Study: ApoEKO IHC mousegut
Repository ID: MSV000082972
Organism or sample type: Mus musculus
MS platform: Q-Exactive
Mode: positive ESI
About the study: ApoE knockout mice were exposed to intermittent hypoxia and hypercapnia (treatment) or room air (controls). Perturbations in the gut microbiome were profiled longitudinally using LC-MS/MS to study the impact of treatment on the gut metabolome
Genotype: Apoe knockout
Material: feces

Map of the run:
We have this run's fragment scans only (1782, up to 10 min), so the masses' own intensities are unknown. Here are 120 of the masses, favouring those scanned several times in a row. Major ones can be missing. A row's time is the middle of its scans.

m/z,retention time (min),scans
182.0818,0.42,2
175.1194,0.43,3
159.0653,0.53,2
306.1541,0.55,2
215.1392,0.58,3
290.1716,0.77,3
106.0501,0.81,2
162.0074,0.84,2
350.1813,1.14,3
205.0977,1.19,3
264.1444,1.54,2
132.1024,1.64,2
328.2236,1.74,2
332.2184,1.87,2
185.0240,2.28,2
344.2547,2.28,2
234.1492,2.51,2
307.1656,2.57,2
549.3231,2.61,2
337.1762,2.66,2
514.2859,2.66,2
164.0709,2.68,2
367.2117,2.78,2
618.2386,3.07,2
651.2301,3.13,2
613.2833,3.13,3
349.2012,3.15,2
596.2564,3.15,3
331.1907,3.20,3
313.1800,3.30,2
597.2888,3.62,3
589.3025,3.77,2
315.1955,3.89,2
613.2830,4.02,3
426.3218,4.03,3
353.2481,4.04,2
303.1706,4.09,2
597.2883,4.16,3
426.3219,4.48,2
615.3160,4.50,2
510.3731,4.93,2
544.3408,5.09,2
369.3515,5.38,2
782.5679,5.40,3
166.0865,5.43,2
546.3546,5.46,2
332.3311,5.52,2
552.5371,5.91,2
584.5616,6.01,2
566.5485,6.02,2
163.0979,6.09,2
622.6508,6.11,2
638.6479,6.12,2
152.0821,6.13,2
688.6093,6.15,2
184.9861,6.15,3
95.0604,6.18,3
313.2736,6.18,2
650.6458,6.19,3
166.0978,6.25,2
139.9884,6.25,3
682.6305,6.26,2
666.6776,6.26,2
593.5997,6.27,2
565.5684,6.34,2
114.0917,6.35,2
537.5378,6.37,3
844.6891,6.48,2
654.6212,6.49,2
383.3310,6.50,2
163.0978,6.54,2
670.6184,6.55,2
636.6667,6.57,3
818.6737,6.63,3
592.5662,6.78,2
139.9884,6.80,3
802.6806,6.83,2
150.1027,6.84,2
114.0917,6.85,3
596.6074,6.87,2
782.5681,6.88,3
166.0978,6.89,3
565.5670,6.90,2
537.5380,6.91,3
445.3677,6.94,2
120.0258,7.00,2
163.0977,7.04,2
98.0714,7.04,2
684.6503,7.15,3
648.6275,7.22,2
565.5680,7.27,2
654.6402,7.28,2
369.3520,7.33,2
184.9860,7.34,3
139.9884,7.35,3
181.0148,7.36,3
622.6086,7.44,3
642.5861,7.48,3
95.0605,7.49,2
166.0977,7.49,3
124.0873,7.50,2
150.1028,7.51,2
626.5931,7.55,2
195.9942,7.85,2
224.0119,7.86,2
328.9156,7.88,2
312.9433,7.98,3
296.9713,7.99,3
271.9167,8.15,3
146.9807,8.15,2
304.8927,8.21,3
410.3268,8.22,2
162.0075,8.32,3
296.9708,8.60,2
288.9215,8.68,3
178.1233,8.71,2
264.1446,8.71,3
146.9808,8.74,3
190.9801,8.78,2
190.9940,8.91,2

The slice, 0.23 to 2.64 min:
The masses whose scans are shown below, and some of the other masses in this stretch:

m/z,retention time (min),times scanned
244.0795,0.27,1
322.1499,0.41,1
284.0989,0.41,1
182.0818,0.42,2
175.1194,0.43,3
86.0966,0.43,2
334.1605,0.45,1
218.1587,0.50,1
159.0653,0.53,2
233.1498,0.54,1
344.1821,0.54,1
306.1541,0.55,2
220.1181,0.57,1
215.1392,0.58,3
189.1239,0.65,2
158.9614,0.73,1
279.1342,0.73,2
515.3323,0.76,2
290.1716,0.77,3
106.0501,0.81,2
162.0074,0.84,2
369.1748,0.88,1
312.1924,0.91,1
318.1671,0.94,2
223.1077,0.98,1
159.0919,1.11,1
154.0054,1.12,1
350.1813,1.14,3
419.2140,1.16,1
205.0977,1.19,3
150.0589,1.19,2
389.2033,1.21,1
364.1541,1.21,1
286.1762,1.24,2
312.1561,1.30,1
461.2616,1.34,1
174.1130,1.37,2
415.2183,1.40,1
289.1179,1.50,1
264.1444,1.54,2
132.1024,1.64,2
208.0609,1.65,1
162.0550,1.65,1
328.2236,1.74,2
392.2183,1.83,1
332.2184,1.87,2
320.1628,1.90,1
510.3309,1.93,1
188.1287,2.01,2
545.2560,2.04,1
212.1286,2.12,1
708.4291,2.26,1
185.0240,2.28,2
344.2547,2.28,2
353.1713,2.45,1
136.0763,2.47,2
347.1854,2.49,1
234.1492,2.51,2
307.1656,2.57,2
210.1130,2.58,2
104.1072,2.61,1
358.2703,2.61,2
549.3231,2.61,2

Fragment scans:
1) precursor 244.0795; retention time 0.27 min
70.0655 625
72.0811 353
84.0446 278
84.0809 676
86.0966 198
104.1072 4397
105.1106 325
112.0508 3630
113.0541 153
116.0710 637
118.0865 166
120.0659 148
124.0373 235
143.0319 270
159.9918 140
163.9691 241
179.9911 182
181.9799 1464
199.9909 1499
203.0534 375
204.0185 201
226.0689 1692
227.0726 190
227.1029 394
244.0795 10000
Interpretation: C8H15NNaO6+; most likely C8H15NO6 as [M+Na]+. No structure assigned. Estimated probability 0.99. Class: Organooxygen compounds.
Structure candidates for C8H15NO6 [M+Na]+, most likely first: 0.26 N-Acetyl-D-Mannosamine, CC(=O)NC(C=O)C(O)C(O)C(O)CO; 0.22 N-acetylglucosamine, CC(=O)NC1C(O)OC(CO)C(O)C1O; 0.52 something else
Assigned peaks: 70.0655: C4H8N+; 72.0811: C4H10N+; 84.0446: C4H6NO+; 84.0809: C5H10N+; 86.0966: C5H12N+; 104.1072: C5H14NO+; 116.0710: C5H10NO2+; 124.0373: C4H7NNaO2+; 143.0319: C4H8NaO4+; 203.0534: C6H12NaO6+ loss of C2H3N; 226.0689: C8H13NNaO5+ loss of H2O; 244.0795: precursor

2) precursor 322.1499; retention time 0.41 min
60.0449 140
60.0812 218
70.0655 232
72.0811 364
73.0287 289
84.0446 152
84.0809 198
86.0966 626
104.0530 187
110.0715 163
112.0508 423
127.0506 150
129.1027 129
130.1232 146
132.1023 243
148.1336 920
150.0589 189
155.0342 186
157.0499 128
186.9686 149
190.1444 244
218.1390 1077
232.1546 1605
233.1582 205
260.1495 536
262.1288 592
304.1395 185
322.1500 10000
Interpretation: The ion is C13H24NO8+. Estimated probability 0.98.
Structure candidates for C13H24NO8 [M]+, most likely first: 0.22 C[N+](C)(C)CCOCCOC(=O)CC(O)(CC(=O)O)C(=O)O (in silico); 0.03 C[N+](C)(C)CCOCCOC(=O)C(O)(CC(=O)O)CC(=O)O (in silico); 0.75 something else
Assigned peaks: 60.0449: C2H6NO+; 60.0812: C3H10N+; 70.0655: C4H8N+; 72.0811: C4H10N+; 73.0287: C3H5O2+; 84.0446: C4H6NO+; 84.0809: C5H10N+; 86.0966: C5H12N+; 130.1232: C7H16NO+; 132.1023: C6H14NO2+; 148.1336: C7H18NO2+; 155.0342: C7H7O4+; 157.0499: C7H9O4+; 190.1444: C9H20NO3+; 218.1390: C10H20NO4+; 232.1546: C11H22NO4+ loss of C2H2O4; 260.1495: C12H22NO5+ loss of CH2O3; 262.1288: C11H20NO6+ loss of C2H4O2; 304.1395: C13H22NO7+ loss of H2O; 322.1500: precursor

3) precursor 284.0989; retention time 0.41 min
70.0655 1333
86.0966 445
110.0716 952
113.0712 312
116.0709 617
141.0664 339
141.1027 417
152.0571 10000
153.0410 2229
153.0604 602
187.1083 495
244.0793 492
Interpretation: [M+H]+ of C10H13N5O5; best candidate, uncertain: Guanosine, Nc1nc2c(ncn2C2OC(CO)C(O)C2O)c(=O)[nH]1. Estimated probability 0.66.
Structure candidates for C10H13N5O5 [M+H]+, most likely first: 0.66 Guanosine, Nc1nc2c(ncn2C2OC(CO)C(O)C2O)c(=O)[nH]1; 0.34 something else
Assigned peaks: 70.0655: C4H8N+; 110.0716: C5H8N3+; 116.0709: C5H10NO2+; 141.1027: C7H13N2O+; 152.0571: C5H6N5O+; 153.0410: C5H5N4O2+

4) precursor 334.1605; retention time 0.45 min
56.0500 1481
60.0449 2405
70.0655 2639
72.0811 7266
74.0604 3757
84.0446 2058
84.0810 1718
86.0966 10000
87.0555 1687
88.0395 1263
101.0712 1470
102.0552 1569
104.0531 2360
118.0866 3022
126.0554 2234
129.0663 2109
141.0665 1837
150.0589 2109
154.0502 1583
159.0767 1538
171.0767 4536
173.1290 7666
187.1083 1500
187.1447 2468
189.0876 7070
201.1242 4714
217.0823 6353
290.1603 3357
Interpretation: C13H24N3O7+; most likely C13H23N3O7 as [M+H]+. No structure assigned. Estimated probability 0.96.
Structure candidates for C13H23N3O7 [M+H]+, most likely first: 0.11 Ser-Glu-Val, CC(C)C(NC(=O)C(CCC(=O)O)NC(=O)C(N)CO)C(=O)O; 0.03 Glu-Val-Ser, CC(C)C(NC(=O)C(N)CCC(=O)O)C(=O)NC(CO)C(=O)O; 0.86 something else
Assigned peaks: 56.0500: C3H6N+; 60.0449: C2H6NO+; 70.0655: C4H8N+; 72.0811: C4H10N+; 74.0604: C3H8NO+; 84.0446: C4H6NO+; 84.0810: C5H10N+; 86.0966: C5H12N+; 87.0555: C3H7N2O+; 88.0395: C3H6NO2+; 101.0712: C4H9N2O+; 102.0552: C4H8NO2+; 118.0866: C5H12NO2+; 126.0554: C6H8NO2+; 129.0663: C5H9N2O2+; 141.0665: C6H9N2O2+; 154.0502: C7H8NO3+; 159.0767: C6H11N2O3+; 171.0767: C7H11N2O3+; 173.1290: C8H17N2O2+; 187.1083: C8H15N2O3+; 187.1447: C9H19N2O2+; 189.0876: C7H13N2O4+; 201.1242: C9H17N2O3+; 217.0823: C8H13N2O5+

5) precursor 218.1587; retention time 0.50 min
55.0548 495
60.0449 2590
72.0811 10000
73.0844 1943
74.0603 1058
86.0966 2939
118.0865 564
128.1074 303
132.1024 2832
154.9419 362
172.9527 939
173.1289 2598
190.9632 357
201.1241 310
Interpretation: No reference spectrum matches. No confident formula. By mass alone: 86.0966 C5H12N+, 74.0603 C3H8NO+, 72.0811 C4H10N+, 60.0449 C2H6NO+. Commonly read as 86.0966 (leucine or isoleucine immonium), though other structures fit.

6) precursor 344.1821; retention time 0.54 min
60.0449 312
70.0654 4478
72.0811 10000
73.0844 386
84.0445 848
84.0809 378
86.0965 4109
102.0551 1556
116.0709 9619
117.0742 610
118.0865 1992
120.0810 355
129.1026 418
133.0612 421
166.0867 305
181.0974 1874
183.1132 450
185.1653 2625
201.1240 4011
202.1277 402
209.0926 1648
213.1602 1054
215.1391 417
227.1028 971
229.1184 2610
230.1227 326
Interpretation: C15H26N3O6+; most likely C15H25N3O6 as [M+H]+. No structure assigned. Estimated probability 0.96.
Structure candidates for C15H25N3O6 [M+H]+, most likely first: 0.38 Val-Glu-Pro, CC(C)C(N)C(=O)NC(CCC(=O)O)C(=O)N1CCCC1C(=O)O; 0.11 Glu-Val-Pro, CC(C)C(NC(=O)C(N)CCC(=O)O)C(=O)N1CCCC1C(=O)O; 0.51 something else
Assigned peaks: 70.0654: C4H8N+; 72.0811: C4H10N+; 84.0445: C4H6NO+; 86.0965: C5H12N+; 102.0551: C4H8NO2+; 116.0709: C5H10NO2+; 118.0865: C5H12NO2+; 129.1026: C6H13N2O+; 133.0612: C4H9N2O3+; 181.0974: C9H13N2O2+; 183.1132: C9H15N2O2+; 185.1653: C10H21N2O+; 201.1240: C9H17N2O3+; 209.0926: C10H13N2O3+; 213.1602: C11H21N2O2+; 215.1391: C10H19N2O3+; 227.1028: C10H15N2O4+; 229.1184: C10H17N2O4+

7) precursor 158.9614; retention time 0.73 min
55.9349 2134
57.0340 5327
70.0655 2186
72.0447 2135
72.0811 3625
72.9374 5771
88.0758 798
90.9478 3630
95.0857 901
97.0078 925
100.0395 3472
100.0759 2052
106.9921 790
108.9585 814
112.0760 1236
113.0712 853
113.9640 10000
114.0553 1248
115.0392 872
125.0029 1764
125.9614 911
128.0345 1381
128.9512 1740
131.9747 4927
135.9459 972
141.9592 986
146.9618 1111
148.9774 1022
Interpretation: Likely salt cluster ion. Estimated probability 0.96.

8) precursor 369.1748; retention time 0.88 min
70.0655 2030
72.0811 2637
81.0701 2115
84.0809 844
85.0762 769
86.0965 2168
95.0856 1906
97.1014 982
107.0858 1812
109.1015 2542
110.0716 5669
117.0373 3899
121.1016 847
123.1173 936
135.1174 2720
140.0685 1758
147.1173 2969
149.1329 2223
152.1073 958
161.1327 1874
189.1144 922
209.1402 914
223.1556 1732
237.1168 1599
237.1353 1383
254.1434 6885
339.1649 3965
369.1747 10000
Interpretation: C14H26N4NaO6+; most likely C14H26N4O6 as [M+Na]+. No structure assigned. Another ion of the same compound would help confirm this. Estimated probability 0.84.
Assigned peaks: 70.0655: C4H8N+; 72.0811: C4H10N+; 81.0701: C6H9+; 84.0809: C5H10N+; 85.0762: C4H9N2+; 86.0965: C5H12N+; 95.0856: C7H11+; 97.1014: C7H13+; 107.0858: C8H11+; 109.1015: C8H13+; 110.0716: C5H8N3+; 121.1016: C9H13+; 123.1173: C9H15+; 135.1174: C10H15+; 140.0685: C5H11NNaO2+; 147.1173: C11H15+; 149.1329: C11H17+; 152.1073: C9H14NO+; 161.1327: C12H17+; 189.1144: C10H13N4+; 209.1402: C10H17N4O+; 223.1556: C11H19N4O+; 237.1353: C11H17N4O2+; 339.1649: C13H24N4NaO5+ loss of CH2O; 369.1747: precursor

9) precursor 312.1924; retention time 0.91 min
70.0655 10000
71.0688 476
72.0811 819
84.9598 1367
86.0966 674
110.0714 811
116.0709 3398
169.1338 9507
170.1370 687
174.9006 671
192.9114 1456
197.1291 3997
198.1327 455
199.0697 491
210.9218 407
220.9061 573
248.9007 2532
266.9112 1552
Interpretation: Tentatively Pro-Val-Pro, CC(C)C(NC(=O)C1CCCN1)C(=O)N1CCCC1C(=O)O or a related isomer (C15H25N3O4, [M+H]+). Estimated probability 0.59.
Assigned peaks: 70.0655: C4H8N+; 72.0811: C4H10N+; 86.0966: C5H12N+; 110.0714: C5H8N3+; 116.0709: C5H10NO2+; 169.1338: C9H17N2O+; 197.1291: C10H17N2O2+

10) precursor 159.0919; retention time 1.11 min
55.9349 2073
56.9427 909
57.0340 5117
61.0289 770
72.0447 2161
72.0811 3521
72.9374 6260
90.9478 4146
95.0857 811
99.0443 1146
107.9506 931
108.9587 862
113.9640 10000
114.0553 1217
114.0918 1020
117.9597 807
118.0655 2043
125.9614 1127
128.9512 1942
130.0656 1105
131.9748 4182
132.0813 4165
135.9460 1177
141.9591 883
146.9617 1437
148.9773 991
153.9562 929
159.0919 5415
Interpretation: Ion formula probably C10H11N2+. Possibly formed in the source. Much of the strong signal is not assigned to this ion.

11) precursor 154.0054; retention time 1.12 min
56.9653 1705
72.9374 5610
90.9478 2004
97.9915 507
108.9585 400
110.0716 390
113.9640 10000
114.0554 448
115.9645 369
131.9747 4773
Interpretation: Likely inorganic or metal-containing ion. Estimated probability 0.80.

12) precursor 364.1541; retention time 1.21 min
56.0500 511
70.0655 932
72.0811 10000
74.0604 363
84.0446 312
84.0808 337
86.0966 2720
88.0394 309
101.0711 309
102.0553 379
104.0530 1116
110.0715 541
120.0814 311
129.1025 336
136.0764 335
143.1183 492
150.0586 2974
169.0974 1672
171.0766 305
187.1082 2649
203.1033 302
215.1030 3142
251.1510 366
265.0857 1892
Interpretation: Tentatively Val-Asp-Met, CSCCC(NC(=O)C(CC(=O)O)NC(=O)C(N)C(C)C)C(=O)O or a related isomer (C14H25N3O6S, [M+H]+). Estimated probability 0.57.
Assigned peaks: 56.0500: C3H6N+; 70.0655: C4H8N+; 72.0811: C4H10N+; 86.0966: C5H12N+; 104.0530: C4H10NS+; 110.0715: C5H8N3+; 143.1183: C7H15N2O+; 150.0586: C5H12NO2S+; 169.0974: C8H13N2O2+; 187.1082: C8H15N2O3+; 215.1030: C9H15N2O4+; 265.0857: C9H17N2O5S+ loss of C5H9NO

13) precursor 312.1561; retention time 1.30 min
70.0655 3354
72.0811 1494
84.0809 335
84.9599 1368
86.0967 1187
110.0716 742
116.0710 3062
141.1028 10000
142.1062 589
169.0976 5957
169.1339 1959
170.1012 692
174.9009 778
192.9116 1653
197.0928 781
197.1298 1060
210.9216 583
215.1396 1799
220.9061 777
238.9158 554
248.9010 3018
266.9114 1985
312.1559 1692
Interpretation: Ion formula probably C14H22N3O5+. Estimated probability 0.62.
Assigned peaks: 70.0655: C4H8N+; 72.0811: C4H10N+; 86.0967: C5H12N+; 110.0716: C5H8N3+; 116.0710: C5H10NO2+; 141.1028: C7H13N2O+; 169.0976: C8H13N2O2+; 169.1339: C9H17N2O+; 197.0928: C9H13N2O3+; 197.1298: C10H17N2O2+; 215.1396: C10H19N2O3+ loss of C4H3NO2; 312.1559: precursor

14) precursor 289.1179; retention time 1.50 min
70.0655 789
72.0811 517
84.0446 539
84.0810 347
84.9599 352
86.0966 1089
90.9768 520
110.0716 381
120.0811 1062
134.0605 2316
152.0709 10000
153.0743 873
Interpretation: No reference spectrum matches. Formula candidates: C15H17N2O4+ 0.16. By mass alone: 152.0709 C8H10NO2+, 120.0811 C8H10N+, 86.0966 C5H12N+, 84.0446 C4H6NO+, 72.0811 C4H10N+, 70.0655 C4H8N+.

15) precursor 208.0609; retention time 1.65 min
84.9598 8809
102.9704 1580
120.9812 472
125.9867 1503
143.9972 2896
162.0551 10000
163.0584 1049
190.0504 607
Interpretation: C10H10NO4+; most likely C10H9NO4 as [M+H]+. No structure assigned. Much of the strong signal is not assigned to this ion.

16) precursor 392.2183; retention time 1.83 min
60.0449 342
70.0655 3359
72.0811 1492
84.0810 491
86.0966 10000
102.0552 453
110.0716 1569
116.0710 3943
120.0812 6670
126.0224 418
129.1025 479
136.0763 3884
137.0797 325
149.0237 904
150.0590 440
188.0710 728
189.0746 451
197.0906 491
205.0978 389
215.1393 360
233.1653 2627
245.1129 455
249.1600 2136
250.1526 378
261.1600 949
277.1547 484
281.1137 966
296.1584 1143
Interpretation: Tentatively Leu-Tyr-Pro, CC(C)CC(N)C(=O)NC(Cc1ccc(O)cc1)C(=O)N1CCCC1C(=O)O or a related isomer (C20H29N3O5, [M+H]+). Estimated probability 0.51. Class: Carboxylic acids and derivatives.
Assigned peaks: 70.0655: C4H8N+; 72.0811: C4H10N+; 84.0810: C5H10N+; 86.0966: C5H12N+; 102.0552: C4H8NO2+; 110.0716: C5H8N3+; 116.0710: C5H10NO2+; 120.0812: C8H10N+; 129.1025: C6H13N2O+; 136.0763: C8H10NO+; 149.0237: C8H5O3+; 188.0710: C11H10NO2+; 233.1653: C14H21N2O+; 245.1129: C10H17N2O5+; 249.1600: C14H21N2O2+; 261.1600: C15H21N2O2+; 277.1547: C15H21N2O3+; 281.1137: C13H17N2O5+

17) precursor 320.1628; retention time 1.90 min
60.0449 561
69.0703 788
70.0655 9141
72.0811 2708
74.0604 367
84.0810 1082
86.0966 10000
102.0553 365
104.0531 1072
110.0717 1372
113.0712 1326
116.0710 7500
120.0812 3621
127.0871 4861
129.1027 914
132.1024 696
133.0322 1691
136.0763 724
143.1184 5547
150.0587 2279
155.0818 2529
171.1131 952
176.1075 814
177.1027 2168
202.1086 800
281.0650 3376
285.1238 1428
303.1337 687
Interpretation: C13H26N3O4S+; most likely C13H25N3O4S as [M+H]+. No structure assigned. This scan alone may not settle the call. Estimated probability 0.76.
Structure candidates for C13H25N3O4S [M+H]+, most likely first: 0.15 Gly-Leu-Met, CSCCC(NC(=O)C(CC(C)C)NC(=O)CN)C(=O)O; 0.03 Gly-Ile-Met, CCC(C)C(NC(=O)CN)C(=O)NC(CCSC)C(=O)O; 0.82 something else
Assigned peaks: 60.0449: C2H6NO+; 69.0703: C5H9+; 70.0655: C4H8N+; 72.0811: C4H10N+; 84.0810: C5H10N+; 86.0966: C5H12N+; 104.0531: C4H10NS+; 110.0717: C5H8N3+; 113.0712: C5H9N2O+; 116.0710: C5H10NO2+; 120.0812: C8H10N+; 127.0871: C6H11N2O+; 129.1027: C6H13N2O+; 132.1024: C6H14NO2+; 133.0322: C5H9O2S+; 136.0763: C8H10NO+; 143.1184: C7H15N2O+; 150.0587: C5H12NO2S+; 155.0818: C7H11N2O2+; 171.1131: C8H15N2O2+; 176.1075: C11H14NO+; 177.1027: C10H13N2O+; 202.1086: C9H16NO4+

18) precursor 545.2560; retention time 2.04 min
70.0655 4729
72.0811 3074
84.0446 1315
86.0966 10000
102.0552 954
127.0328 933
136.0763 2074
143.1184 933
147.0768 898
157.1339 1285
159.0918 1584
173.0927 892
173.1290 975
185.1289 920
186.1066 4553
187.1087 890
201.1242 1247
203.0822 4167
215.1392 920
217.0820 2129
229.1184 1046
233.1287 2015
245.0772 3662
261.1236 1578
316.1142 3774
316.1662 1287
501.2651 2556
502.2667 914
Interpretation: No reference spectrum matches. No confident formula. Neutral losses: CO2 to 501.2651. By mass alone: 173.1290 C8H17N2O2+, 173.0927 C7H13N2O3+, 159.0918 C10H11N2+, 157.1339 C8H17N2O+, 147.0768 C5H11N2O3+, 143.1184 C7H15N2O+, 136.0763 C8H10NO+, 102.0552 C4H8NO2+, 86.0966 C5H12N+, 84.0446 C4H6NO+, 72.0811 C4H10N+, 70.0655 C4H8N+. Commonly read as 159.0918 (tryptophan immonium), 136.0763 (tyrosine immonium), 86.0966 (leucine or isoleucine immonium), though other structures fit.

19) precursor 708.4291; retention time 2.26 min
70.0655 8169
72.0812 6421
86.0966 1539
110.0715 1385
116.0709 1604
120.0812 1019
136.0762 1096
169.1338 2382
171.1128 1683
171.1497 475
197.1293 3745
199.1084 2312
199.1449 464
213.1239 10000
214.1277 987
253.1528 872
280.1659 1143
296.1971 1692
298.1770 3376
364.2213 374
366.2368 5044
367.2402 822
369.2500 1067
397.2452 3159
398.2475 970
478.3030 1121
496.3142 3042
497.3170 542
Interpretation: Tentatively CC(C)C(NC(=O)C(NC(=O)C1CCCN1C(=O)C(N)C(C)O)C(C)C)C(=O)NC(C(=O)N1CCCC1C(=O)N1CCCC1C(=O)O)C(C)C or a related isomer (C34H57N7O9, [M+H]+). Estimated probability 0.51.
Assigned peaks: 70.0655: C4H8N+; 72.0812: C4H10N+; 86.0966: C5H12N+; 110.0715: C5H8N3+; 116.0709: C5H10NO2+; 120.0812: C8H10N+; 136.0762: C8H10NO+; 169.1338: C9H17N2O+; 171.1128: C8H15N2O2+; 171.1497: C9H19N2O+; 197.1293: C10H17N2O2+; 199.1084: C9H15N2O3+; 199.1449: C10H19N2O2+; 213.1239: C10H17N2O3+; 280.1659: C14H22N3O3+; 296.1971: C15H26N3O3+; 496.3142: C24H42N5O6+

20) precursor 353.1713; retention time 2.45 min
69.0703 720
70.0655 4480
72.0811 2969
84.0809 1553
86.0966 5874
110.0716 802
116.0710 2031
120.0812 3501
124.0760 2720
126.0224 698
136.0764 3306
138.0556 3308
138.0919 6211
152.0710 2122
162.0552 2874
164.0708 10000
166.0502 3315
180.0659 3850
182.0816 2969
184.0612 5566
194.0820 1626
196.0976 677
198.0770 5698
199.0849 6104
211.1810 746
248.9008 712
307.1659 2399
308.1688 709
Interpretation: Best formula C17H24N2O6 as [M+H]+; not identified further.
Assigned peaks: 69.0703: C5H9+; 70.0655: C4H8N+; 72.0811: C4H10N+; 84.0809: C5H10N+; 86.0966: C5H12N+; 116.0710: C5H10NO2+; 120.0812: C8H10N+; 124.0760: C7H10NO+; 136.0764: C8H10NO+; 138.0556: C7H8NO2+; 138.0919: C8H12NO+; 152.0710: C8H10NO2+; 162.0552: C9H8NO2+; 164.0708: C9H10NO2+; 166.0502: C8H8NO3+; 180.0659: C9H10NO3+; 182.0816: C9H12NO3+; 184.0612: C8H10NO4+; 194.0820: C10H12NO3+; 196.0976: C10H14NO3+; 198.0770: C9H12NO4+; 199.0849: C9H13NO4+•; 307.1659: C16H23N2O4+ loss of CH2O2

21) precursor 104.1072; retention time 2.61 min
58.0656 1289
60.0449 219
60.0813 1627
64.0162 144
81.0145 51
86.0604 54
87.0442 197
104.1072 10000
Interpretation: Tentatively Choline, C[N+](C)(C)CCO or a related isomer (C5H14NO, [M]+). Estimated probability 0.67.
Structure candidates for C5H14NO [M]+, most likely first: 0.47 Choline, C[N+](C)(C)CCO; 0.53 something else
Assigned peaks: 58.0656: C3H8N+ loss of C2H6O; 60.0449: C2H6NO+ loss of C3H8; 60.0813: C3H10N+ loss of C2H4O; 104.1072: precursor

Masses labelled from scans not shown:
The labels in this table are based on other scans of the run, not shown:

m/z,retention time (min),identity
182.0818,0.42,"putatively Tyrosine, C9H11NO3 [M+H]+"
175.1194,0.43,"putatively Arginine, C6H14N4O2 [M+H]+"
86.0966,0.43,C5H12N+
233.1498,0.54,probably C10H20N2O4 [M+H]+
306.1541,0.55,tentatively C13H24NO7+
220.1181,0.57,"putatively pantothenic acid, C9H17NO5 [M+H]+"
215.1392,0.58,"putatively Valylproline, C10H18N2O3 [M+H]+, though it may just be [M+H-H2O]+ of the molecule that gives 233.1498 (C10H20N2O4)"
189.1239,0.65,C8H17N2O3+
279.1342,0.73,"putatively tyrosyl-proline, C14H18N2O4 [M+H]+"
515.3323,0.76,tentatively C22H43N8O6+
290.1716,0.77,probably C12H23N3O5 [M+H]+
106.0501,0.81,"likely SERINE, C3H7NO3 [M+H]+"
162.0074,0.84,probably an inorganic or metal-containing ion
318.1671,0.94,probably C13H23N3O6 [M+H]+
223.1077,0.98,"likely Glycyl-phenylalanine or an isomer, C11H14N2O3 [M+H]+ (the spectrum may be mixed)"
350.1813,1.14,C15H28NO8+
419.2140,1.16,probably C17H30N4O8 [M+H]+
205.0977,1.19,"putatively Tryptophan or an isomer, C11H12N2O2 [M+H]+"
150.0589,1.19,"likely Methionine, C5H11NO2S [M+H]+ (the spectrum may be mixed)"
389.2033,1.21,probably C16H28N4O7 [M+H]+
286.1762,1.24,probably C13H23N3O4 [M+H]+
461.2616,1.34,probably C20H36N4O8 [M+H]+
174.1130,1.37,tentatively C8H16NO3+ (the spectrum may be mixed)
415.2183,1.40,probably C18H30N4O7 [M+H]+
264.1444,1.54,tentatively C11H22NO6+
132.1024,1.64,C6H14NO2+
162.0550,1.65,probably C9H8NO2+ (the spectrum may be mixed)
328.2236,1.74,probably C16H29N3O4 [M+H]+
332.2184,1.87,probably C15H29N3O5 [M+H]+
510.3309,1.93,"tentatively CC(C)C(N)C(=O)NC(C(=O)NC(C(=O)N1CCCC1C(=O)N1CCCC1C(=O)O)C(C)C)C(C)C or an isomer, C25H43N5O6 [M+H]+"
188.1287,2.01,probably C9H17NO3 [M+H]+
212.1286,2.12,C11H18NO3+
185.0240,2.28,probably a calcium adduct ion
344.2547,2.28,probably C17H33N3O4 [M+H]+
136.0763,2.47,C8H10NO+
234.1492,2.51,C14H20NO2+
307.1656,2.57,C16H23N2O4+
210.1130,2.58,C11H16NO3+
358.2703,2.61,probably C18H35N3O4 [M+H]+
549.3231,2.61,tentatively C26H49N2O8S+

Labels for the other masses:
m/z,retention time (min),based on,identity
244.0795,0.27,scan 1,probably C8H15NO6 [M+Na]+
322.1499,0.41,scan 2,C13H24NO8+
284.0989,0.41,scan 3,"tentatively Guanosine, C10H13N5O5 [M+H]+"
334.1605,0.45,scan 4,probably C13H23N3O7 [M+H]+
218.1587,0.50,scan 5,unlabelled
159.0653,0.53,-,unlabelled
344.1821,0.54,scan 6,probably C15H25N3O6 [M+H]+
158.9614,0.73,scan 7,probably a salt cluster ion
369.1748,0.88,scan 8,probably C14H26N4O6 [M+Na]+
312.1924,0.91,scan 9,"tentatively Pro-Val-Pro or an isomer, C15H25N3O4 [M+H]+"
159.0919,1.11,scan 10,tentatively C10H11N2+ (the spectrum may be mixed)
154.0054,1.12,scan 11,probably an inorganic or metal-containing ion
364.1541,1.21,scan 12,"tentatively Val-Asp-Met or an isomer, C14H25N3O6S [M+H]+"
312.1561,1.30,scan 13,tentatively C14H22N3O5+
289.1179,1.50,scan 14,unlabelled
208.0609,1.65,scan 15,probably C10H9NO4 [M+H]+ (the spectrum may be mixed)
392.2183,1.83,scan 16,"tentatively Leu-Tyr-Pro or an isomer, C20H29N3O5 [M+H]+"
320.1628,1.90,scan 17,probably C13H25N3O4S [M+H]+
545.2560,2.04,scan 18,unlabelled
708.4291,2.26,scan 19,"tentatively CC(C)C(NC(=O)C(NC(=O)C1CCCN1C(=O)C(N)C(C)O)C(C)C)C(=O)NC(C(=O)N1CCCC1C(=O)N1CCCC1C(=O)O)C(C)C or an isomer, C34H57N7O9 [M+H]+"
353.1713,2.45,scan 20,probably C17H24N2O6 [M+H]+
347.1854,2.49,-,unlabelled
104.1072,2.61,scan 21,"tentatively Choline or an isomer, C5H14NO [M]+"